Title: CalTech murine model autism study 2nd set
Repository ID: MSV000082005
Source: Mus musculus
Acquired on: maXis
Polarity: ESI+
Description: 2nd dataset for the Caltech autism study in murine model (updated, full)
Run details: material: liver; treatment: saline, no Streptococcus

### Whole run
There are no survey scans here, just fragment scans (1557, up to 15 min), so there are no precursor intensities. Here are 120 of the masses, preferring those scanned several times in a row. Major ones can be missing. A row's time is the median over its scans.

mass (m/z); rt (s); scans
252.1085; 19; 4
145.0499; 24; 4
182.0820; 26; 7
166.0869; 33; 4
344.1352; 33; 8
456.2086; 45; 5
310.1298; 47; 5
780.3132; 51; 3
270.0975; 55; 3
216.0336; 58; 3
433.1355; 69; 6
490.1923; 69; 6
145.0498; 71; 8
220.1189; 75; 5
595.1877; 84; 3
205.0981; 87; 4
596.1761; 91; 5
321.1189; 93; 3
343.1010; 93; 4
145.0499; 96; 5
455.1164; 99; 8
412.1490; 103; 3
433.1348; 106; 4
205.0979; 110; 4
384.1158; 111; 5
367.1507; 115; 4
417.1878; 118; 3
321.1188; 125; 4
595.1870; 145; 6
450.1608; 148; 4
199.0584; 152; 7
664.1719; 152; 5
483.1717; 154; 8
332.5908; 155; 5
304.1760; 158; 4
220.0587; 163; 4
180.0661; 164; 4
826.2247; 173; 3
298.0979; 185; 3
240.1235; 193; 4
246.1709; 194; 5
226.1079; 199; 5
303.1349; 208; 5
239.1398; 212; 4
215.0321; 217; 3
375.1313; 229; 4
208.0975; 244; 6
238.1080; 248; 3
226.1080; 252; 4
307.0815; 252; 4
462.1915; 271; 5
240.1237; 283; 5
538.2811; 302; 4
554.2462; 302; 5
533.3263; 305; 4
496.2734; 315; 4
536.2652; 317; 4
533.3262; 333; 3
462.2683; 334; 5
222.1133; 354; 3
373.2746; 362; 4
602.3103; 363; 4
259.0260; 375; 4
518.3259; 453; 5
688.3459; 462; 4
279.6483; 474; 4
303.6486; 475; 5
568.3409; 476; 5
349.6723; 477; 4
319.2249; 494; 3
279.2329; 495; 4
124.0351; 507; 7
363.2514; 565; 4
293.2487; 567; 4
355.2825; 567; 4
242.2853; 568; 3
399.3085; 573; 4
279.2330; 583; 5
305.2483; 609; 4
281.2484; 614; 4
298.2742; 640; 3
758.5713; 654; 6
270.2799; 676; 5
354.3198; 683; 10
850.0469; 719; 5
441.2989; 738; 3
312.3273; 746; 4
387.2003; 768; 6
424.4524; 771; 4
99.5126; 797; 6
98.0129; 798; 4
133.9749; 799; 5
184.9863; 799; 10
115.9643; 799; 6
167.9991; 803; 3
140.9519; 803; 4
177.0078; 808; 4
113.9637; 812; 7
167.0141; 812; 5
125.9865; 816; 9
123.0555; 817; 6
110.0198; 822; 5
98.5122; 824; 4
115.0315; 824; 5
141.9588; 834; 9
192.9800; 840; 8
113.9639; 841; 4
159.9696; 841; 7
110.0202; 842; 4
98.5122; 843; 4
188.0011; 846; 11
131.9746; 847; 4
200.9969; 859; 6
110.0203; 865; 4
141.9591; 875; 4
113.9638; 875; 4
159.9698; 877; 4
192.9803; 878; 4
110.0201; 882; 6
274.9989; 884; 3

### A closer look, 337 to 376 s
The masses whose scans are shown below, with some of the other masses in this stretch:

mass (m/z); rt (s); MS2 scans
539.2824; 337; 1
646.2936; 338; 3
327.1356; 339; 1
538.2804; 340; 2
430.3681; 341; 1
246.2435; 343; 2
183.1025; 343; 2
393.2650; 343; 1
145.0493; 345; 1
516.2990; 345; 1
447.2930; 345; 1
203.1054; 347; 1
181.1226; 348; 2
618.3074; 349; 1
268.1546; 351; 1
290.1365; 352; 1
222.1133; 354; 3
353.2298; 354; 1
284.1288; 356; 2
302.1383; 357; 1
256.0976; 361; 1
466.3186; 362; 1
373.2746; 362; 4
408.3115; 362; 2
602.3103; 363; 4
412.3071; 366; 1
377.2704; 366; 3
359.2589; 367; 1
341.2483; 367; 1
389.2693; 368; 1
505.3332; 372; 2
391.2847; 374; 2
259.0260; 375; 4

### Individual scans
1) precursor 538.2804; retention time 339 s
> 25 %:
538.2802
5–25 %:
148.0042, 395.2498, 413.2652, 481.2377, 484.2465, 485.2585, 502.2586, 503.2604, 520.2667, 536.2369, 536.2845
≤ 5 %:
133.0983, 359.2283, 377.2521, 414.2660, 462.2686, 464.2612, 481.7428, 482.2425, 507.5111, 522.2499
Tentatively Taurocholic acid, CC(CCC(=O)NCCS(=O)(=O)O)C1CCC2C3C(O)CC4CC(O)CCC4(C)C3CC(O)C12C or a related isomer (C26H45NO7S, [M+Na]+). Estimated probability 0.58. Likely class: Steroids and steroid derivatives.
Peak assignments: 413.2652 C24H38NaO4+; 464.2612 C23H39NNaO7+; 522.2499 C25H41NNaO7S+; 538.2802 C26H45NNaO7S+ precursor

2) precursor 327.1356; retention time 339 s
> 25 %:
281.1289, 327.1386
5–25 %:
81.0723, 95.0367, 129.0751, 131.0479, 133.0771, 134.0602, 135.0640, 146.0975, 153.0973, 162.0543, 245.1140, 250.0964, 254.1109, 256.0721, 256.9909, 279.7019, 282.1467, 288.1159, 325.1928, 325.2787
Mass differences fit CH2O2 to 281.1289. By mass alone: 146.0975 C10H12N+.

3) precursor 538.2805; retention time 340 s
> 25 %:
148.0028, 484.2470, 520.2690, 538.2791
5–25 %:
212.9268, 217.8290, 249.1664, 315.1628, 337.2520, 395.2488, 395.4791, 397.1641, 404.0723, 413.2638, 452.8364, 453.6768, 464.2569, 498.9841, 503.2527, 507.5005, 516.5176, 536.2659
Composition C26H45NNaO7S+; not identified further. Estimated probability 0.99. Likely class: Steroids and steroid derivatives.
Peak assignments: 395.2488 C19H39O6S+; 397.1641 C18H30NaO6S+; 413.2638 C24H38NaO4+; 520.2690 C26H43NNaO6S+; 538.2791 C26H45NNaO7S+ precursor

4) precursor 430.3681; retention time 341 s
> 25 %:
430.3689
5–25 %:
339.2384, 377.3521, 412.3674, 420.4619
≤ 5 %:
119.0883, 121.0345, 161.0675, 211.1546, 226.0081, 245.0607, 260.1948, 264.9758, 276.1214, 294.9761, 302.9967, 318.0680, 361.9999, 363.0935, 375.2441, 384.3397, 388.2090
Best ion formula, uncertain: C28H48NO2+. This scan alone may not settle the call.

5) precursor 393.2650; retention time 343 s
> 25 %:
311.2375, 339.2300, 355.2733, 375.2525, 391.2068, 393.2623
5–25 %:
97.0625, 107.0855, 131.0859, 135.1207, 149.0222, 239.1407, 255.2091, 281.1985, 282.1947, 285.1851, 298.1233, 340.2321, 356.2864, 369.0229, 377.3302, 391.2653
Best ion formula, uncertain: C23H37O5+.

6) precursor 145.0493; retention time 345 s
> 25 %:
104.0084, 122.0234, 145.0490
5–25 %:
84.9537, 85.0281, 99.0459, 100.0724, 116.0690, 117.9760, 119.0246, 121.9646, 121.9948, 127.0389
Best ion formula, uncertain: C6H9O4+. Some main peaks are unassigned, so the spectrum may be mixed.

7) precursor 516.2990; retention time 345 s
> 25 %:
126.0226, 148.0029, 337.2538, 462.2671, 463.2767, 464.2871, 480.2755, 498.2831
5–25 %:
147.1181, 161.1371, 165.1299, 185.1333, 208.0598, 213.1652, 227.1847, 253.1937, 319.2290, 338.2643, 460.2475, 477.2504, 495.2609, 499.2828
Likely formula C26H45NO7S ([M+H]+, ion C26H46NO7S+). Estimated probability 0.84. Likely class: Steroids and steroid derivatives.
Chance of each structure for C26H45NO7S [M+H]+: taurohyocholic acid, CC(CCC(=O)NCCS(=O)(=O)O)C1CCC2C3C(O)C(O)C4CC(O)CCC4(C)C3CCC12C: 0.07; CC(CCC(=O)NCCS(=O)(=O)O)C1CCC2C3(O)CCC4CC(O)CCC4(C)C3CC(O)C12C: 0.06; something else: 0.87
Peak assignments: 126.0226 C2H8NO3S+; 147.1181 C11H15+; 161.1371 C9H21S+; 185.1333 C14H17+; 208.0598 C10H10NO4+; 213.1652 C16H21+; 227.1847 C14H27S+; 253.1937 C19H25+; 337.2538 C24H33O+; 460.2475 C23H40O7S+•; 462.2671 C26H40NO4S+; 480.2755 C26H42NO5S+

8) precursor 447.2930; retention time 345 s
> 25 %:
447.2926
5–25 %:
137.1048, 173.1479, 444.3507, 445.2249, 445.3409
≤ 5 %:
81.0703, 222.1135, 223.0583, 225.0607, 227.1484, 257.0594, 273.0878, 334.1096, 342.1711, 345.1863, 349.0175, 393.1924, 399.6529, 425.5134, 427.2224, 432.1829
Best ion formula, uncertain: C21H44NaO8+. Another ion of the same compound would help confirm this.

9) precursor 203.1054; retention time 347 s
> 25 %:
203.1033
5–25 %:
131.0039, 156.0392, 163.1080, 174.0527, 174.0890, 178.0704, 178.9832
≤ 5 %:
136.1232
Composition C11H16NaO2+; not identified further. Another ion of the same compound would help confirm this.

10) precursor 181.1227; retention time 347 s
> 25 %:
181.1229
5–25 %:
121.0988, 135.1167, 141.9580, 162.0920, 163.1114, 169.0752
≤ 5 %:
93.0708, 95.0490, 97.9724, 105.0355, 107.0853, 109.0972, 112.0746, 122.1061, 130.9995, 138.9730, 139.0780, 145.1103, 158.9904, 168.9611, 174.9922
Likely formula C11H16O2 ([M+H]+, ion C11H17O2+).

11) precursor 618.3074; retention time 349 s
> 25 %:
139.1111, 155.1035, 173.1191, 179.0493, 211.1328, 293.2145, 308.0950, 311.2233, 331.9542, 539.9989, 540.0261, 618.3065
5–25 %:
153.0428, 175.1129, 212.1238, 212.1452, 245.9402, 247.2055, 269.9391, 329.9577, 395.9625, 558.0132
Unassigned.

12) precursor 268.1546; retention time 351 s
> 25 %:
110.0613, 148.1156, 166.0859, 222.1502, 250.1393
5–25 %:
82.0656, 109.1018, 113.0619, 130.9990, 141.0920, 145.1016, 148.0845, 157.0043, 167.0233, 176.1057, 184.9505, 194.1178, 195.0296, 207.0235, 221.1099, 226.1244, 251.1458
Likely formula C14H21NO4 ([M+H]+, ion C14H22NO4+). Estimated probability 0.84.
Peak assignments: 82.0656 C5H8N+; 109.1018 C8H13+; 110.0613 C6H8NO+; 141.0920 C8H13O2+; 145.1016 C11H13+; 166.0859 C9H12NO2+; 194.1178 C11H16NO2+; 222.1502 C13H20NO2+

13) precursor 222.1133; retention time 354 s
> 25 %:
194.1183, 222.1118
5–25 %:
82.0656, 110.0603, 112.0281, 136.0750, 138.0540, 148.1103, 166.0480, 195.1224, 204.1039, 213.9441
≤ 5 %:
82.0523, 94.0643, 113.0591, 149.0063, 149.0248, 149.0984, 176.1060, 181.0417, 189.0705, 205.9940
Likely formula C12H15NO3 ([M+H]+, ion C12H16NO3+). Estimated probability 0.72.
Chance of each structure for C12H15NO3 [M+H]+: CCC(C)C1C(=O)OCc2ccc(C=O)n21: 0.29; CC(C)CC1C(=O)OCc2ccc(C=O)n21: 0.15; something else: 0.56
Peak assignments: 82.0656 C5H8N+; 110.0603 C6H8NO+; 113.0591 C6H9O2+; 136.0750 C8H10NO+; 138.0540 C7H8NO2+; 176.1060 C11H14NO+; 194.1183 C11H16NO2+; 204.1039 C12H14NO2+; 222.1118 C12H16NO3+ precursor

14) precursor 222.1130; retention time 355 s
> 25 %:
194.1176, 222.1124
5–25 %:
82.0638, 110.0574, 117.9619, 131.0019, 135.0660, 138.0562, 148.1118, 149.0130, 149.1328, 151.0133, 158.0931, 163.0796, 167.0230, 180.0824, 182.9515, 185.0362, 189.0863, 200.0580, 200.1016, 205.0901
Likely formula C12H15NO3 ([M+H]+, ion C12H16NO3+). Estimated probability 0.84.
Chance of each structure for C12H15NO3 [M+H]+: CCC(C)C1C(=O)OCc2ccc(C=O)n21: 0.16; CC(C)CC1C(=O)OCc2ccc(C=O)n21: 0.04; something else: 0.80
Peak assignments: 138.0562 C7H8NO2+; 148.1118 C10H14N+; 194.1176 C11H16NO2+; 222.1124 C12H16NO3+ precursor

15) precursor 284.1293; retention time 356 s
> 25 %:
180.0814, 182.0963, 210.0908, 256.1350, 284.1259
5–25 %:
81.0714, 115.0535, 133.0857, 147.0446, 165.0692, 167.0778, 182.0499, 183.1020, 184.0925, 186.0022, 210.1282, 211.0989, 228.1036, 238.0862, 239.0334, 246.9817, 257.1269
Mass differences fit CO to 256.1350, C2H6O to 238.0862. Candidate ion formulas, none certain: C17H18NO3+, score 0.83. The first would be C17H17NO3 as [M+H]+. Assuming C17H18NO3+: assigned product ions: 256.1350 C16H18NO2+, 238.0862 C15H12NO2+, 228.1036 C14H14NO2+, 210.1282 C15H16N+, 210.0908 C14H12NO+, 182.0963 C13H12N+, 180.0814 C13H10N+, 165.0692 C13H9+, 147.0446 C9H7O2+, 115.0535 C9H7+.

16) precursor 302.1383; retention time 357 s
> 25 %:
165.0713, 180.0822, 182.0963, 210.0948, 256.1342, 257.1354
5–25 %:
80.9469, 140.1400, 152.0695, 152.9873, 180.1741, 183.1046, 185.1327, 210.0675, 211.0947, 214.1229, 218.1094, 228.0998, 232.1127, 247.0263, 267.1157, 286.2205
Best ion formula, uncertain: C17H20NO4+. Estimated probability 0.78.
Peak assignments: 165.0713 C13H9+; 180.0822 C13H10N+; 182.0963 C13H12N+; 183.1046 C13H13N+•; 185.1327 C14H17+; 210.0675 C14H10O2+•; 214.1229 C14H16NO+; 256.1342 C16H18NO2+

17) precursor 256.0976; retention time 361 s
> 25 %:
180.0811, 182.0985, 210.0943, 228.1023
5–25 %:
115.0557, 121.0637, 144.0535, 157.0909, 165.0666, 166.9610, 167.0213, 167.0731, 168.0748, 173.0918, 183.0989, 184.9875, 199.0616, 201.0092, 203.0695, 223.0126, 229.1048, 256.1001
Composition C15H14NO3+; not identified further. This scan alone may not settle the call.

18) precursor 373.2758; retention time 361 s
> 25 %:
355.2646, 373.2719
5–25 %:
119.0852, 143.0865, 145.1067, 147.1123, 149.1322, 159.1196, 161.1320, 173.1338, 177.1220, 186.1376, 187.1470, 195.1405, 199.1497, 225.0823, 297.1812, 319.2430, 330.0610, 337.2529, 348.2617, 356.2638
Composition C24H37O3+; not identified further. Estimated probability 0.95. Likely class: Steroids and steroid derivatives.
Peak assignments: 119.0852 C9H11+; 143.0865 C11H11+; 149.1322 C11H17+; 161.1320 C12H17+; 173.1338 C13H17+; 187.1470 C14H19+; 199.1497 C15H19+; 319.2430 C24H31+; 337.2529 C24H33O+; 355.2646 C24H35O2+; 373.2719 C24H37O3+ precursor

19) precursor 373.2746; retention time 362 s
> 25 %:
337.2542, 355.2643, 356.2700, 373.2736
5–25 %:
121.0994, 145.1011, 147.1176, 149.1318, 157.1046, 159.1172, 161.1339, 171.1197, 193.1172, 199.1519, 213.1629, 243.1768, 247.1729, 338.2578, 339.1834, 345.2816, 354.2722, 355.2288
Composition C24H37O3+; not identified further. Estimated probability 1.00. Likely class: Steroids and steroid derivatives.
Peak assignments: 145.1011 C11H13+; 147.1176 C11H15+; 149.1318 C11H17+; 159.1172 C12H15+; 161.1339 C12H17+; 213.1629 C16H21+; 337.2542 C24H33O+; 345.2816 C23H37O2+; 355.2643 C24H35O2+; 373.2736 C24H37O3+ precursor

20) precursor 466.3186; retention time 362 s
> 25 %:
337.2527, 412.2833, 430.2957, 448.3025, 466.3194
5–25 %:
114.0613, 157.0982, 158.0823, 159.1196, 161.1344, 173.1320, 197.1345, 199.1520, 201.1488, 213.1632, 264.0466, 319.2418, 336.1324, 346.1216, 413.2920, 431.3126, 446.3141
Composition C26H44NO6+; not identified further. Estimated probability 0.99. Likely class: Steroids and steroid derivatives.
Peak assignments: 158.0823 C7H12NO3+; 173.1320 C13H17+; 201.1488 C11H21O3+; 213.1632 C16H21+; 319.2418 C24H31+; 337.2527 C24H33O+; 412.2833 C26H38NO3+; 413.2920 C23H41O6+; 430.2957 C26H40NO4+; 466.3194 C26H44NO6+ precursor

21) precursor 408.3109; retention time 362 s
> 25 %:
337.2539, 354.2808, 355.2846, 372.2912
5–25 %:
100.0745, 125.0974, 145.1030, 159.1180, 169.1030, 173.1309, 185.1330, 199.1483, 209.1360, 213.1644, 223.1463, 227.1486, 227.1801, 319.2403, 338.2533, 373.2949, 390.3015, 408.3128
Likely formula C24H41NO4 ([M+H]+, ion C24H42NO4+). Estimated probability 0.94. Likely class: Steroids and steroid derivatives.
Chance of each structure for C24H41NO4 [M+H]+: CC(CCC(N)=O)C1CCC2C3C(O)CC4CC(O)CCC4(C)C3CC(O)C12C: 0.49; CC(CCC(=O)O)C1CCC2C3C(O)CC4CC(N)CCC4(C)C3CC(O)C12C: 0.06; CC(CCC(N)=O)C1CCC2C3C(O)C(O)C4CC(O)CCC4(C)C3CCC12C (in silico): 0.03; something else: 0.42
Peak assignments: 125.0974 C8H13O+; 159.1180 C12H15+; 185.1330 C14H17+; 199.1483 C15H19+; 213.1644 C16H21+; 319.2403 C24H31+; 337.2539 C24H33O+; 354.2808 C24H36NO+; 372.2912 C24H38NO2+; 390.3015 C24H40NO3+; 408.3128 C24H42NO4+ precursor

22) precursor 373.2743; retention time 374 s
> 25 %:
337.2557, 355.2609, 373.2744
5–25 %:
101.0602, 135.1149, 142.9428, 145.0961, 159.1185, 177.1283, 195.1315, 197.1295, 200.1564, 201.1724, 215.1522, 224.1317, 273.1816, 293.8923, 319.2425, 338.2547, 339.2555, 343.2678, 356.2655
Composition C24H37O3+; not identified further.

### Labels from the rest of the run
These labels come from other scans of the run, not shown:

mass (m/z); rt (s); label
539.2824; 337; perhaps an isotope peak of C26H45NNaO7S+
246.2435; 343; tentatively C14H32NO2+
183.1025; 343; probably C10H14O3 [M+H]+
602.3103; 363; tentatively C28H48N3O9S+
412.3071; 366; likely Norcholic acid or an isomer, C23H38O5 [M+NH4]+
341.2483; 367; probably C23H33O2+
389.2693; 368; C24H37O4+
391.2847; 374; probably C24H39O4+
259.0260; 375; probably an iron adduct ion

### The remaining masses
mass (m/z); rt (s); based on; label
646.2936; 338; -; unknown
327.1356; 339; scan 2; unknown
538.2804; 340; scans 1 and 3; tentatively Taurocholic acid or an isomer, C26H45NO7S [M+Na]+
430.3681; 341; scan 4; tentatively C28H48NO2+
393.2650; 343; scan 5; tentatively C23H37O5+
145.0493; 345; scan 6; tentatively C6H9O4+ (the spectrum may be mixed)
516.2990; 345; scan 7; probably C26H45NO7S [M+H]+
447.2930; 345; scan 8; tentatively C21H44NaO8+
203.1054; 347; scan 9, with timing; probably [M+Na]+ of the molecule that gives 181.1226 (C11H16O2)
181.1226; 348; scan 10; probably C11H16O2 [M+H]+
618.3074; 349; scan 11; unknown
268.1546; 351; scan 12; probably C14H21NO4 [M+H]+
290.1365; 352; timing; probably [M+Na]+ of the molecule that gives 268.1546 (C14H21NO4)
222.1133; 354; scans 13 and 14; probably C12H15NO3 [M+H]+
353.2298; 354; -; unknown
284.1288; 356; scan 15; unknown
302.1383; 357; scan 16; tentatively C17H20NO4+
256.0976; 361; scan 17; probably C15H14NO3+
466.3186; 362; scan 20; C26H44NO6+
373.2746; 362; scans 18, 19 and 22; C24H37O3+
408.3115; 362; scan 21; probably C24H41NO4 [M+H]+
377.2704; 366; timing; probably [M+H-H2O]+ of the molecule that gives 412.3071 (likely Norcholic acid or an isomer)
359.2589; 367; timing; probably [M+H-2H2O]+ of the molecule that gives 412.3071 (likely Norcholic acid or an isomer)
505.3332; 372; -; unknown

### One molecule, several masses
- At 348 s, 2 masses probably come from one molecule, C11H16O2: 181.1226 [M+H]+ and 203.1054 [M+Na]+.
- At 351 s, 2 masses probably come from one molecule, C14H21NO4: 268.1546 [M+H]+ and 290.1365 [M+Na]+.
- At 366 s, 3 masses probably come from one molecule, likely Norcholic acid or an isomer (C23H38O5): 412.3071 [M+NH4]+, 377.2704 [M+H-H2O]+ and 359.2589 [M+H-2H2O]+.